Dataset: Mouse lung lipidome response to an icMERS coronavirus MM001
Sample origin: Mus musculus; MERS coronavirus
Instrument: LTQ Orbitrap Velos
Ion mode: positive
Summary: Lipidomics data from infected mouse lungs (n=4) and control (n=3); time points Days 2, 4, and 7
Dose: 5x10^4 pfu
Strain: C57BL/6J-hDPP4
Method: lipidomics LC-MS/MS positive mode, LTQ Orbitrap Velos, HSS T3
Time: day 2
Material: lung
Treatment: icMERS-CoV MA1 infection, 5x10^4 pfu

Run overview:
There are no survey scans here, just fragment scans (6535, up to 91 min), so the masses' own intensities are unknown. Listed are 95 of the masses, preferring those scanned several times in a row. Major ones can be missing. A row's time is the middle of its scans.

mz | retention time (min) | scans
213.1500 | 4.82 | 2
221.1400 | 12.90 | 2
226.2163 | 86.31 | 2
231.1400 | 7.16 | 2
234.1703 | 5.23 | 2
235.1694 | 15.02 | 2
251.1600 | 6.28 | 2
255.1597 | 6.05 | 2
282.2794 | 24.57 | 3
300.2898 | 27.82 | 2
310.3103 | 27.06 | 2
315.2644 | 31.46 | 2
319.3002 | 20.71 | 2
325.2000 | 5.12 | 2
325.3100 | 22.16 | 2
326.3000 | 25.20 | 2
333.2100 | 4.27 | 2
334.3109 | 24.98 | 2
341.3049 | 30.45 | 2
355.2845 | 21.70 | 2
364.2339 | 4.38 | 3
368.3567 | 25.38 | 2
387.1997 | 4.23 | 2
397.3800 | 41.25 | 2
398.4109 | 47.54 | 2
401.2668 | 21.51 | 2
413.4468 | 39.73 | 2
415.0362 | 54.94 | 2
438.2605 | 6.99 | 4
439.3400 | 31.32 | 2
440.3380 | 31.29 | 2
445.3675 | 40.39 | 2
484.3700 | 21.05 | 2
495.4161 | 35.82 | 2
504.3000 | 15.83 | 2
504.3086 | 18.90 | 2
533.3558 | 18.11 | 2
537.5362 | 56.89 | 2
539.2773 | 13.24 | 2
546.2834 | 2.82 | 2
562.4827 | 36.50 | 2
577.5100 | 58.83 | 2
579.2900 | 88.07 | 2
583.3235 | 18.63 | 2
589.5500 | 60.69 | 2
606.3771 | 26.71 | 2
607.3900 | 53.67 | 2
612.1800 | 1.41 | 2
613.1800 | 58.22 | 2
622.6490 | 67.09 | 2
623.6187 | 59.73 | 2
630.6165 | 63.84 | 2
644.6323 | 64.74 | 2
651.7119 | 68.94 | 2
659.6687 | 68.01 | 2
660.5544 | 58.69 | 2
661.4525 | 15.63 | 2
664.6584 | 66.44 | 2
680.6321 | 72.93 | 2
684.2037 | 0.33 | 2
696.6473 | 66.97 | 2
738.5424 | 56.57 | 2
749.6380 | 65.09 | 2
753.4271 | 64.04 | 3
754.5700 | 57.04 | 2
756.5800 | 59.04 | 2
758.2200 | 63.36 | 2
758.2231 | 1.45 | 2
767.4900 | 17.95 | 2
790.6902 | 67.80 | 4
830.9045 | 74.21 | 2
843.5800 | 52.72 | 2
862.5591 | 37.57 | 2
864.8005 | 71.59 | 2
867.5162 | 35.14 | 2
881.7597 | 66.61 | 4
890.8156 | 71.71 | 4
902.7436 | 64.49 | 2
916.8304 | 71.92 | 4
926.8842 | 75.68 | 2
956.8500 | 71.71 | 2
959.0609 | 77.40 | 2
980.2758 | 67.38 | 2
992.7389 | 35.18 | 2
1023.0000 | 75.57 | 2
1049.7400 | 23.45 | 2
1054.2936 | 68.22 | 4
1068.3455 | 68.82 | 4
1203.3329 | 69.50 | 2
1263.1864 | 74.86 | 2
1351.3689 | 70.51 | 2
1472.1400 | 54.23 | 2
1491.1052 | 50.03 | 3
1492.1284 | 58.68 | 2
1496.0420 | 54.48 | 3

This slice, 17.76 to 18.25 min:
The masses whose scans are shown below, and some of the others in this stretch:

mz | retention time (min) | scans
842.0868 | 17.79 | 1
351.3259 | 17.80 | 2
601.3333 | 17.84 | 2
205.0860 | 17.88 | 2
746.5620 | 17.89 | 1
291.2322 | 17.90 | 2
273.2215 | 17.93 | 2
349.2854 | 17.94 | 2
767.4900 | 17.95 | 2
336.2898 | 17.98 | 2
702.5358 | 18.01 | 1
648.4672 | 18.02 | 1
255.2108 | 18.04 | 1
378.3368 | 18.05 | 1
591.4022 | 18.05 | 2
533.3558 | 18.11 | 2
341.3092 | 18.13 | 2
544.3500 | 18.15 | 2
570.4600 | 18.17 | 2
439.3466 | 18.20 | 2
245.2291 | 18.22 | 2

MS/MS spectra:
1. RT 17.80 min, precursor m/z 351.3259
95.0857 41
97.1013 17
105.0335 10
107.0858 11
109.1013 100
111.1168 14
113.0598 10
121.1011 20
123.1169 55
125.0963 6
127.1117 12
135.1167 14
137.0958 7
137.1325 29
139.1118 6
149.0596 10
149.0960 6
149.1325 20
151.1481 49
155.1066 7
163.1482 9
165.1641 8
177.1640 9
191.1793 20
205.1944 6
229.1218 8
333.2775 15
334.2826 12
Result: C23H43O2+; most likely C23H42O2 as [M+H]+. No structure assigned. (p = 0.79).
Fragment ions: 95.0857: C7H11+; 97.1013: C7H13+; 107.0858: C8H11+; 109.1013: C8H13+; 111.1168: C8H15+; 113.0598: C6H9O2+; 121.1011: C9H13+; 123.1169: C9H15+; 125.0963: C8H13O+; 127.1117: C8H15O+; 135.1167: C10H15+; 137.0958: C9H13O+; 137.1325: C10H17+; 139.1118: C9H15O+; 149.0960: C10H13O+; 149.1325: C11H17+; 151.1481: C11H19+; 155.1066: C9H15O2+; 163.1482: C12H19+; 165.1641: C12H21+; 177.1640: C13H21+; 191.1793: C14H23+; 205.1944: C15H25+

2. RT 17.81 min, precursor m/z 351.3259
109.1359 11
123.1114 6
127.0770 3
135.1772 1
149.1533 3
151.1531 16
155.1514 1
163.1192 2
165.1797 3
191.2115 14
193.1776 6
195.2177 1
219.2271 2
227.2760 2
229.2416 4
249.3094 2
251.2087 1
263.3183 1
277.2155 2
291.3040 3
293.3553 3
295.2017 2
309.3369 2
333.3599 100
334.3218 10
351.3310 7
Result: Ion formula probably C23H43O2+. A better scan would help confirm this. Much of the strong signal is not assigned to this ion.

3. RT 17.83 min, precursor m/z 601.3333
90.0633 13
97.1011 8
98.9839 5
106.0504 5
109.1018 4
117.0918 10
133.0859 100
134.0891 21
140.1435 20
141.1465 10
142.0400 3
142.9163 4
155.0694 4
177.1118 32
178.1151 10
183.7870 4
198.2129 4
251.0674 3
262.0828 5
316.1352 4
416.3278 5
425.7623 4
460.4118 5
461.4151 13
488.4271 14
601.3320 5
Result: Fragments with one fitting formula: 140.1435 C9H18N+, 106.0504 C3H8NO3+, 97.1011 C7H13+.

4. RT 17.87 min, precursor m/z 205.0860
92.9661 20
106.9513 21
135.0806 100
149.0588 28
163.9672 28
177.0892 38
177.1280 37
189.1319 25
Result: Ion formula probably C12H13O3+.

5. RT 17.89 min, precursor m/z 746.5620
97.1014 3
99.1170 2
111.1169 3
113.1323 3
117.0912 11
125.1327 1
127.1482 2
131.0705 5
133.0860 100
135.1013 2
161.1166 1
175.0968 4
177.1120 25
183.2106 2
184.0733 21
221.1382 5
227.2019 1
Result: Tentatively CCCCCCCCCCCCCOCCOCCOCCOCCOCCOCCOCCOCCOCCOCCOCCOCCO or a related isomer (C37H76O13, [M+NH4]+). (p = 0.51). Class: Organooxygen compounds.
Possible structures for C37H76O13 [M+NH4]+ (probability): CCCCCCCCCCCCCOCCOCCOCCOCCOCCOCCOCCOCCOCCOCCOCCOCCO 0.18; CC(C)CCCCCCCCCCOCCOCCOCCOCCOCCOCCOCCOCCOCCOCCOCCOCCO 0.06; not listed 0.76
Fragment ions: 117.0912: C6H13O2+; 131.0705: C6H11O3+; 133.0860: C6H13O3+; 177.1120: C8H17O4+; 221.1382: C10H21O5+

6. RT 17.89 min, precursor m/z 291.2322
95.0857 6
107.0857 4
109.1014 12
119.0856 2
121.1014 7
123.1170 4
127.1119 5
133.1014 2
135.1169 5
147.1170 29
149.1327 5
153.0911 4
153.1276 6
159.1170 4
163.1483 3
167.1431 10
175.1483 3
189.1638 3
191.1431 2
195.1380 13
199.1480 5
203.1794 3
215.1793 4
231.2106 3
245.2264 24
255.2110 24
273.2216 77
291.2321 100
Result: The ion is C19H31O2+. (p = 1.00).
Fragment ions: 95.0857: C7H11+; 107.0857: C8H11+; 109.1014: C8H13+; 121.1014: C9H13+; 123.1170: C9H15+; 127.1119: C8H15O+; 135.1169: C10H15+; 147.1170: C11H15+; 149.1327: C11H17+; 153.0911: C9H13O2+; 153.1276: C10H17O+; 159.1170: C12H15+; 163.1483: C12H19+; 167.1431: C11H19O+; 195.1380: C12H19O2+ loss of C7H12; 203.1794: C15H23+ loss of C4H8O2; 215.1793: C16H23+ loss of C3H8O2; 231.2106: C17H27+ loss of C2H4O2; 245.2264: C18H29+ loss of CH2O2; 255.2110: C19H27+ loss of 2 H2O; 273.2216: C19H29O+ loss of H2O; 291.2321: C19H31O2+ precursor

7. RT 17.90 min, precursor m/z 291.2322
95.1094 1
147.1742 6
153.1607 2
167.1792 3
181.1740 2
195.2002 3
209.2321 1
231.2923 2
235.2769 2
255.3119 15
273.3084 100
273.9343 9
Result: The ion is C19H31O2+. A better scan would help confirm this. Much of the strong signal is not assigned to this ion.

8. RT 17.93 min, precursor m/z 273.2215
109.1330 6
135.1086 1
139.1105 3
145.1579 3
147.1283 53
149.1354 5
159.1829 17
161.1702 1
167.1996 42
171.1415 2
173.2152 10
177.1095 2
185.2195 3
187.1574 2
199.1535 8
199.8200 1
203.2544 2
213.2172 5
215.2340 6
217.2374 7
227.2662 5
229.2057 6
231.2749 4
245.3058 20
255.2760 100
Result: The ion is C19H29O+. A better scan would help confirm this. Much of the strong signal is not assigned to this ion.

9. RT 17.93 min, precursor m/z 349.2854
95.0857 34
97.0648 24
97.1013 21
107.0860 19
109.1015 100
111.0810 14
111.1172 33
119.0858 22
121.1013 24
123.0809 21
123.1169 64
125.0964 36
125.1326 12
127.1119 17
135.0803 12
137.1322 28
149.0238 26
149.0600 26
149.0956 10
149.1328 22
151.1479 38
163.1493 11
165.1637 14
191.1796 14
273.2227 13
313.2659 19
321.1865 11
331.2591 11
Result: Neutral losses: 2 H2O to 313.2659. Fragments with one fitting formula: 165.1637 C12H21+, 163.1493 C12H19+, 149.1328 C11H17+, 125.1326 C9H17+, 123.1169 C9H15+, 121.1013 C9H13+, 119.0858 C9H11+, 111.1172 C8H15+, 109.1015 C8H13+, 107.0860 C8H11+, 97.1013 C7H13+, 95.0857 C7H11+. Candidate ion formulas, none certain: C21H37N2O2+ 0.26.

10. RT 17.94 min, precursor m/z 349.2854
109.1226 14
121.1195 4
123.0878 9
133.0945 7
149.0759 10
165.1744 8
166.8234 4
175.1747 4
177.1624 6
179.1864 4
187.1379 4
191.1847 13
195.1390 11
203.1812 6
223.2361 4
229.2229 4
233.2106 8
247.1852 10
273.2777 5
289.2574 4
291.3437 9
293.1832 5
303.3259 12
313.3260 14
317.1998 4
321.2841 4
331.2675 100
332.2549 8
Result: Ion formula probably C21H37N2O2+. Much of the strong signal is not assigned to this ion.

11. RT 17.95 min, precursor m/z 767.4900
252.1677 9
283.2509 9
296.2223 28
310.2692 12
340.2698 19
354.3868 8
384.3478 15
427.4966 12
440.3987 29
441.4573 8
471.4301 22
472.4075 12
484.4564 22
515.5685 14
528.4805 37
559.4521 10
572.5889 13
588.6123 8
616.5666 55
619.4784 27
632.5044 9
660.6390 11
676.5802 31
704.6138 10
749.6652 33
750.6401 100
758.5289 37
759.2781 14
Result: Elutes with scan 5, and the two masses fit one molecule, C37H76O13, as [M+NH4]+ there and [M+K]+ here. That would make the ion C37H76KO13+.

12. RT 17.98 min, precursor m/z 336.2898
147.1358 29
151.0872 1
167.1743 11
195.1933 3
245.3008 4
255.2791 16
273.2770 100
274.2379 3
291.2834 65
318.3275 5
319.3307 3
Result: The ion is C21H38NO2+. Much of the strong signal is not assigned to this ion.

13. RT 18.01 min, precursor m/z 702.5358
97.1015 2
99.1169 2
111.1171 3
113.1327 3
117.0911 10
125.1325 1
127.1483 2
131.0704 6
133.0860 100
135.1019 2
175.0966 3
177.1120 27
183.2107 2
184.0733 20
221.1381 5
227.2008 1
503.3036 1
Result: C35H76NO12+; most likely C35H72O12 as [M+NH4]+. No structure assigned. (p = 0.97). Class: Organooxygen compounds.
Possible structures for C35H72O12 [M+NH4]+ (probability): CCCCCCCCCCCCCOCCOCCOCCOCCOCCOCCOCCOCCOCCOCCOCCO 0.13; CC(C)CCCCCCCCCCOCCOCCOCCOCCOCCOCCOCCOCCOCCOCCOCCO 0.11; not listed 0.76
Fragment ions: 117.0911: C6H13O2+; 131.0704: C6H11O3+; 133.0860: C6H13O3+; 177.1120: C8H17O4+; 221.1381: C10H21O5+

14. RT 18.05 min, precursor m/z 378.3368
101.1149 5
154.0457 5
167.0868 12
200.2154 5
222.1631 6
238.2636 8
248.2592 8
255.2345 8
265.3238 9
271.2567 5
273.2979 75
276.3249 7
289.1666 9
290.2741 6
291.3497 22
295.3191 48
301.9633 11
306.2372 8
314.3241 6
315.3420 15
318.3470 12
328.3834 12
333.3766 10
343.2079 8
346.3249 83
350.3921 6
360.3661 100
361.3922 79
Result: Ion formula probably C24H44NO2+. Much of the strong signal is not assigned to this ion.

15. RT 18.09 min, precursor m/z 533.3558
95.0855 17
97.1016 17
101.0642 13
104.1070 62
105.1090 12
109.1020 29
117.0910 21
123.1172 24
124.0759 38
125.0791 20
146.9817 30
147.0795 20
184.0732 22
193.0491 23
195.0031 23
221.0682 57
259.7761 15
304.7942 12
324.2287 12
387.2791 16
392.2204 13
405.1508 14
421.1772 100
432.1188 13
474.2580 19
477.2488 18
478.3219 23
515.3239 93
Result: Fragments with one fitting formula: 123.1172 C9H15+, 109.1020 C8H13+, 104.1070 C5H14NO+, 97.1016 C7H13+, 95.0855 C7H11+. Commonly read as 104.1070 (choline), though other structures fit.

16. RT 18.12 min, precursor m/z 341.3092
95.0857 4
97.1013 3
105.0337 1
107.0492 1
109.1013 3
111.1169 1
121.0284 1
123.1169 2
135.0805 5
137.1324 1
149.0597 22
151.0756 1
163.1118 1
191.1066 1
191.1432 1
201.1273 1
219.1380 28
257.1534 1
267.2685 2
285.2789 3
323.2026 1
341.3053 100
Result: Fragments with one fitting formula: 123.1169 C9H15+, 111.1169 C8H15+, 109.1013 C8H13+, 97.1013 C7H13+, 95.0857 C7H11+.

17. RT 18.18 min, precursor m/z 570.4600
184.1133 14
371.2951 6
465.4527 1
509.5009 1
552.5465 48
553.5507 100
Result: Ion formula probably C29H64NO9+. A better scan would help confirm this. Much of the strong signal is not assigned to this ion.

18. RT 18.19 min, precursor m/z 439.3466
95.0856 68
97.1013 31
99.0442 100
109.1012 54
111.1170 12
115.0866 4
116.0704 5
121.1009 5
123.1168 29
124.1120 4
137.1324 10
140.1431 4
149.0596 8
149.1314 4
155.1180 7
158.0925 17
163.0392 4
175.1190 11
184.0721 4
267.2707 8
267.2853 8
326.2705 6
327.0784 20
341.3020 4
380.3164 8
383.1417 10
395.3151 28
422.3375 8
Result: Fragments with one fitting formula: 137.1324 C10H17+, 123.1168 C9H15+, 111.1170 C8H15+, 109.1012 C8H13+, 97.1013 C7H13+, 95.0856 C7H11+.

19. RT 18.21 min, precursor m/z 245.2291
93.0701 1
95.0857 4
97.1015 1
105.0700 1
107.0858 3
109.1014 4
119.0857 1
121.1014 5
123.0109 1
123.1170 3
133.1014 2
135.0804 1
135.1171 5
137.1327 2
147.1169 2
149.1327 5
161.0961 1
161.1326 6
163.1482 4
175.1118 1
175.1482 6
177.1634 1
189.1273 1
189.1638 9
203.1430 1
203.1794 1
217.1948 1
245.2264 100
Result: No annotation.

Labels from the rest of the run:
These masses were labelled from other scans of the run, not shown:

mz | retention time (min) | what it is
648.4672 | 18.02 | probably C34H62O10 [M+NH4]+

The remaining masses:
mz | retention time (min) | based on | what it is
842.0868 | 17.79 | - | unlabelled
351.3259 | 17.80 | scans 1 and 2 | probably C23H42O2 [M+H]+
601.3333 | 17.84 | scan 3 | unlabelled
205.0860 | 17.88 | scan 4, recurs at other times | tentatively C12H13O3+ (perhaps background, or a peak's tail)
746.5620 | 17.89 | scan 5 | tentatively CCCCCCCCCCCCCOCCOCCOCCOCCOCCOCCOCCOCCOCCOCCOCCOCCO or an isomer, C37H76O13 [M+NH4]+, usually a lab contaminant
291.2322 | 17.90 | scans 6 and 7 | C19H31O2+
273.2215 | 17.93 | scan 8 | probably C19H29O+ (the spectrum may be mixed)
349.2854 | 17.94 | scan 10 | tentatively C21H37N2O2+ (the spectrum may be mixed)
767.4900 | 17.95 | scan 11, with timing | probably [M+K]+ of the molecule that gives 746.5620 (C37H76O13), usually a lab contaminant
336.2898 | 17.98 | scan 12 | probably C21H38NO2+ (the spectrum may be mixed)
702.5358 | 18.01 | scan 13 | probably C35H72O12 [M+NH4]+
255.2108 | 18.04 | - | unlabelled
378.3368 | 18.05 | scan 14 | tentatively C24H44NO2+ (the spectrum may be mixed)
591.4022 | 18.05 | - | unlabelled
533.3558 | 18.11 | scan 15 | unlabelled
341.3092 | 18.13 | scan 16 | unlabelled
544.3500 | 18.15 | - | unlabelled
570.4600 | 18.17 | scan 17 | tentatively C29H64NO9+ (the spectrum may be mixed)
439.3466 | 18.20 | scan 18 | unlabelled
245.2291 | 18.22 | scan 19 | unlabelled

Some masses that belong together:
- At 17.89 min, 2 masses probably come from one molecule, tentatively CCCCCCCCCCCCCOCCOCCOCCOCCOCCOCCOCCOCCOCCOCCOCCOCCO or an isomer (C37H76O13), usually a lab contaminant: 746.5620 [M+NH4]+ and 767.4900 [M+K]+.